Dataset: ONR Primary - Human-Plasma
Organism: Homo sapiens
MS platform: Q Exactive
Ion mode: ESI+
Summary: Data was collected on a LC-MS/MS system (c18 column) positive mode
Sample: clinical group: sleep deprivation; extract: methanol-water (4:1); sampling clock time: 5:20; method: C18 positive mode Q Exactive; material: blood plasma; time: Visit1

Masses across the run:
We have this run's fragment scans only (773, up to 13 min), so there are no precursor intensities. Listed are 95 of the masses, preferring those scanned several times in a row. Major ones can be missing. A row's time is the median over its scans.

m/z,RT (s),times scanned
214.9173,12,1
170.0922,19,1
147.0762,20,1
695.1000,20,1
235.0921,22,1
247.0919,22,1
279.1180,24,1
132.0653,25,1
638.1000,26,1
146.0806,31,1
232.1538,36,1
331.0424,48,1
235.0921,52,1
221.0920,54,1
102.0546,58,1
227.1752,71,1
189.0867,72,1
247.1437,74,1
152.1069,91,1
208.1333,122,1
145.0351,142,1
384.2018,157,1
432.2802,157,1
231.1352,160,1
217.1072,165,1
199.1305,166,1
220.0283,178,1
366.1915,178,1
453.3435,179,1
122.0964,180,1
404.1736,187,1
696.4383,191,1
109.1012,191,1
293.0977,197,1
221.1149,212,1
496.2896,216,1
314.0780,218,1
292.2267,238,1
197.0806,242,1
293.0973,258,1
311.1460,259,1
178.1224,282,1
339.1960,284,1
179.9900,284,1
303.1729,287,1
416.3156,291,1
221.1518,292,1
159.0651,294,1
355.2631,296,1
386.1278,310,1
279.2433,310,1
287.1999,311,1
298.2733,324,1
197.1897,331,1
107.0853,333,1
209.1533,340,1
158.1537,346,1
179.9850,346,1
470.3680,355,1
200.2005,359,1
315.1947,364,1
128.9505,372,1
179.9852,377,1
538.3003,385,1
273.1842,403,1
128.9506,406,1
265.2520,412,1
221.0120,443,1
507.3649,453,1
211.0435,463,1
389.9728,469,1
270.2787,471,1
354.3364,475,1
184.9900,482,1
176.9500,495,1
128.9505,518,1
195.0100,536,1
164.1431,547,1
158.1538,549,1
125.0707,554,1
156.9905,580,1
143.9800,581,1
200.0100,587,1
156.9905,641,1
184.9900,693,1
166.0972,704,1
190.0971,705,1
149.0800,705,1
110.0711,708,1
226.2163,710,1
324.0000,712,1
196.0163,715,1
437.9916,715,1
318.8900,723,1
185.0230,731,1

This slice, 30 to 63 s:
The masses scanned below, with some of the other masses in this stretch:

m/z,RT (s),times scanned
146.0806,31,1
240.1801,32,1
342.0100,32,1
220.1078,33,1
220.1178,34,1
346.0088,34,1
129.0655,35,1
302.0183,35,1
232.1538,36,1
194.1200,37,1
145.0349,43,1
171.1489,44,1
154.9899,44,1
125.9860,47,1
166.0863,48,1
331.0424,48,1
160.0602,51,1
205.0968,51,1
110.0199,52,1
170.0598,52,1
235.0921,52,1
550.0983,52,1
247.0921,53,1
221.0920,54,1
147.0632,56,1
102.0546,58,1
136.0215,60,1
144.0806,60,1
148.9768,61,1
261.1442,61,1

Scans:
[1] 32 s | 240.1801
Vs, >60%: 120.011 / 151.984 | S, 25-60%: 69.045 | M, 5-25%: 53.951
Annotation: The ion is C10H26NO5+. This scan alone may not settle the call.

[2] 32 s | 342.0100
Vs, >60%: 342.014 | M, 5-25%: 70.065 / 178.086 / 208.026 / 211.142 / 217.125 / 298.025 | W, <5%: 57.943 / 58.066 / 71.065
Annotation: Low-mass fragments fit 70.065 C4H8N+, 58.066 C3H8N+. Possible markers: 70.065 (proline immonium).

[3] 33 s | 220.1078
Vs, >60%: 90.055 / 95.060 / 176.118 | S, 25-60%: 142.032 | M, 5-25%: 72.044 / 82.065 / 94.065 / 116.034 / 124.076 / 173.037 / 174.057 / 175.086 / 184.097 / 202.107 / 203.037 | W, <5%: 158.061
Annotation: Likely formula C11H13N3O2 ([M+H]+, ion C11H14N3O2+).
Fragment ions: 176.118 C10H14N3+ (loss of CO2); 175.086 C10H11N2O+ (loss of CH3NO); 158.061 C10H8NO+ (loss of CH6N2O); 124.076 C7H10NO+ (loss of C4H4N2O); 95.060 C5H7N2+; 94.065 C6H8N+; 90.055 C3H8NO2+; 82.065 C5H8N+; 72.044 C3H6NO+

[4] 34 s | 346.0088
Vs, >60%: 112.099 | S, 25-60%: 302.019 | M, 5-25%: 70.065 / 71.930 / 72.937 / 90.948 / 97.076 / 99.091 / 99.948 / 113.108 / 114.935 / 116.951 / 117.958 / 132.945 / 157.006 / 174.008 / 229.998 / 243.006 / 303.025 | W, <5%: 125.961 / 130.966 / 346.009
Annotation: Reads as iron adduct ion (FeC10H14N2O8+).

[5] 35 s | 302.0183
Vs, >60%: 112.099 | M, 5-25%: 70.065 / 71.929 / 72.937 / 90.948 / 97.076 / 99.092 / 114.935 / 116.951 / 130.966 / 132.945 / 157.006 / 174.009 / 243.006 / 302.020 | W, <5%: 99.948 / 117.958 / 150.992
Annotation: Low-mass fragments fit 99.092 C5H11N2+, 97.076 C5H9N2+, 70.065 C4H8N+. Possible markers: 70.065 (proline immonium).

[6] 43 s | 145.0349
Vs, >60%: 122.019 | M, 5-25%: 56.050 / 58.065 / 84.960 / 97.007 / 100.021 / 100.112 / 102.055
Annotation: Not annotated.

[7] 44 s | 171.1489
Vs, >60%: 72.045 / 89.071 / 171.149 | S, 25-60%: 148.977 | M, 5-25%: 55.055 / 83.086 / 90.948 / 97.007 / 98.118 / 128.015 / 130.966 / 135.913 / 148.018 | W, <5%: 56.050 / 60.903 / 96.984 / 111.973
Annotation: [M+H]+ of C9H18N2O; best candidate, uncertain: 3-Cyclohexyl-1,1-dimethylurea, CN(C)C(=O)NC1CCCCC1. This scan alone may not settle the call.
Candidates for C9H18N2O [M+H]+, with the chance of each: 3-Cyclohexyl-1,1-dimethylurea, CN(C)C(=O)NC1CCCCC1 0.55; something else 0.45
Fragment ions: 171.149 C9H19N2O+ (precursor); 89.071 C3H9N2O+ (loss of C6H10); 83.086 C6H11+ (loss of C3H8N2O); 72.045 C3H6NO+ (loss of C6H13N); 56.050 C3H6N+; 55.055 C4H7+

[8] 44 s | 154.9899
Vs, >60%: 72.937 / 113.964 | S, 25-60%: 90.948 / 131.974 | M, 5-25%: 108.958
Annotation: Likely inorganic or metal-containing ion.

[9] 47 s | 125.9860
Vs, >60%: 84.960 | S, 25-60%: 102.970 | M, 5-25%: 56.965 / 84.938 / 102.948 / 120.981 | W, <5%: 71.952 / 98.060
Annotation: Reads as calcium adduct ion (CaC3H4NO2+).

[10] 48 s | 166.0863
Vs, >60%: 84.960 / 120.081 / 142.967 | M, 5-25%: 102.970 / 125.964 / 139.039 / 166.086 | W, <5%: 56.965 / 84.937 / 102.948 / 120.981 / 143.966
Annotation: The ion is C9H12NO2+. Much of the strong signal is not assigned to this ion.

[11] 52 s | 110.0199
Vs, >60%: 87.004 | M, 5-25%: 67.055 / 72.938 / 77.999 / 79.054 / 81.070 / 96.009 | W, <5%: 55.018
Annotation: Likely inorganic or metal-containing ion. This scan alone may not settle the call.

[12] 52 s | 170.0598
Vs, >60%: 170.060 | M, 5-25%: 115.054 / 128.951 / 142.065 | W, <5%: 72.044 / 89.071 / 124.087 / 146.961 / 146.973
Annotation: [M+H-H2O]+ of C11H9NO2; best candidate, uncertain: Indoleacrylic acid, O=C(O)C=Cc1c[nH]c2ccccc12.
Candidates for C11H9NO2 [M+H-H2O]+, with the chance of each: Indoleacrylic acid, O=C(O)C=Cc1c[nH]c2ccccc12 0.60; 3-amino-2-naphthoic acid, Nc1cc2ccccc2cc1C(=O)O 0.08; something else 0.32
Fragment ions: 170.060 C11H8NO+ (precursor); 142.065 C10H8N+ (loss of CO); 115.054 C9H7+ (loss of C2HNO)

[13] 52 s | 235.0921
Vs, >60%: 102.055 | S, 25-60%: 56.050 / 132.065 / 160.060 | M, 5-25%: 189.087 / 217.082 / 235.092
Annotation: [M+H]+ of C8H14N2O6, probably Ethylenediaminetriacetic acid, O=C(O)CNCCN(CC(=O)O)CC(=O)O.
Candidates for C8H14N2O6 [M+H]+, with the chance of each: Ethylenediaminetriacetic acid, O=C(O)CNCCN(CC(=O)O)CC(=O)O 0.71; something else 0.29
Fragment ions: 235.092 C8H15N2O6+ (precursor); 217.082 C8H13N2O5+ (loss of H2O); 189.087 C7H13N2O4+ (loss of CH2O2); 160.060 C6H10NO4+ (piece *CCN(CC(=O)O)CC(=O)O); 132.065 C5H10NO3+; 102.055 C4H8NO2+ (piece *CCNCC(=O)O); 56.050 C3H6N+

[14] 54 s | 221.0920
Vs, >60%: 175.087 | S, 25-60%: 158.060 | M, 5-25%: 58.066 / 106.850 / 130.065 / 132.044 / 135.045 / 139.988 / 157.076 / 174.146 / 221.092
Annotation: [M+H]+ of C11H12N2O3; best candidate, uncertain: Oxindolylalanine, NC(CC1C(=O)Nc2ccccc21)C(=O)O.
Candidates for C11H12N2O3 [M+H]+, with the chance of each: Oxindolylalanine, NC(CC1C(=O)Nc2ccccc21)C(=O)O 0.63; O=C(O)C1CC2c3ccccc3NOC2N1 0.04; 2-(3-amino-2-oxo-3,4-dihydro-1H-quinolin-4-yl)acetic acid, NC1C(=O)Nc2ccccc2C1CC(=O)O 0.04; O=C(O)C1CC2(O)c3ccccc3NC2N1 0.03; something else 0.26
Fragment ions: 221.092 C11H13N2O3+ (precursor); 175.087 C10H11N2O+ (loss of CH2O2); 158.060 C10H8NO+ (loss of CH5NO2); 157.076 C10H9N2+ (loss of CH2O2 + H2O); 135.045 C8H7O2+ (loss of C3H6N2O); 132.044 C8H6NO+ (loss of C3H7NO2); 130.065 C9H8N+ (loss of C2H5NO3); 58.066 C3H8N+

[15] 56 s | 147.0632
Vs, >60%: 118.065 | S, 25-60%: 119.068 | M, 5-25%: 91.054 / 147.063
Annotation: No confident match or formula.

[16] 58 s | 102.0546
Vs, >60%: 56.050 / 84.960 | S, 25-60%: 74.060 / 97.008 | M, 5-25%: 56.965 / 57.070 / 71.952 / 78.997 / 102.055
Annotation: Likely formula C4H7NO2 ([M+H]+, ion C4H8NO2+).

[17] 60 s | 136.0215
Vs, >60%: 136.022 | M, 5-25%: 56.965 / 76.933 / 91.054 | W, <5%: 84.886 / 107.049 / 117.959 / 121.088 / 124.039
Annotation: Ion formula probably C7H6NS+. This scan alone may not settle the call.

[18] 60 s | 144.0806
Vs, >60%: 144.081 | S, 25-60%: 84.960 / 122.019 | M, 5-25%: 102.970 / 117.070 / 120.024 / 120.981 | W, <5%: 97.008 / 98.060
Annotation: Ion formula probably C10H10N+. The call may need more than this one scan. Much of the strong signal is not assigned to this ion.

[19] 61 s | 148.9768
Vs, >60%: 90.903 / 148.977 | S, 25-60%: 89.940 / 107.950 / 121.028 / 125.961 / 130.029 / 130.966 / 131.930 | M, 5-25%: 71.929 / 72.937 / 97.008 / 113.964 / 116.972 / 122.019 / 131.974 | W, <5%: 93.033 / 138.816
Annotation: Likely inorganic or metal-containing ion.

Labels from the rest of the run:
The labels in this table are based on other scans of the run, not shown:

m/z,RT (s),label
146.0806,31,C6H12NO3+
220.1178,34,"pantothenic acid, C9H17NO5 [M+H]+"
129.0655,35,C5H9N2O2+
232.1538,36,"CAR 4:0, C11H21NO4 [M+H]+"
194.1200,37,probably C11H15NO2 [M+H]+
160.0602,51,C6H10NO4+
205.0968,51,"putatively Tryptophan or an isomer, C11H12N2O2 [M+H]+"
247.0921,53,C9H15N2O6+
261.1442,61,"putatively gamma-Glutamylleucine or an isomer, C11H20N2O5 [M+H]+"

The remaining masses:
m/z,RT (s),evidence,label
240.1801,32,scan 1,probably C10H26NO5+
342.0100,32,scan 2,no label
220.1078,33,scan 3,probably C11H13N3O2 [M+H]+
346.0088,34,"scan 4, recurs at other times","probably an iron adduct ion (perhaps background, or a peak's tail)"
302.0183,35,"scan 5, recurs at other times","no label (perhaps background, or a peak's tail)"
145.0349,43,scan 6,no label
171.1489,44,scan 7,"tentatively 3-Cyclohexyl-1,1-dimethylurea, C9H18N2O [M+H]+"
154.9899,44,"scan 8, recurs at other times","probably an inorganic or metal-containing ion (perhaps background, or a peak's tail)"
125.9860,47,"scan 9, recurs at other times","probably a calcium adduct ion (perhaps background, or a peak's tail)"
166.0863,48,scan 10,probably C9H12NO2+ (the spectrum may be mixed)
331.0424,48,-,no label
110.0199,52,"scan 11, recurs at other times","probably an inorganic or metal-containing ion (perhaps background, or a peak's tail)"
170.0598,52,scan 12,"tentatively Indoleacrylic acid, C11H9NO2 [M+H-H2O]+"
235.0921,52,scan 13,"likely Ethylenediaminetriacetic acid, C8H14N2O6 [M+H]+"
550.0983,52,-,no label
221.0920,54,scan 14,"tentatively Oxindolylalanine, C11H12N2O3 [M+H]+"
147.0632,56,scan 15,no label
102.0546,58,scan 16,probably C4H7NO2 [M+H]+
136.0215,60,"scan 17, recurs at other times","tentatively C7H6NS+ (perhaps background, or a peak's tail)"
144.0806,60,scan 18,tentatively C10H10N+ (the spectrum may be mixed)
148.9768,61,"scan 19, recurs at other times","probably an inorganic or metal-containing ion (perhaps background, or a peak's tail)"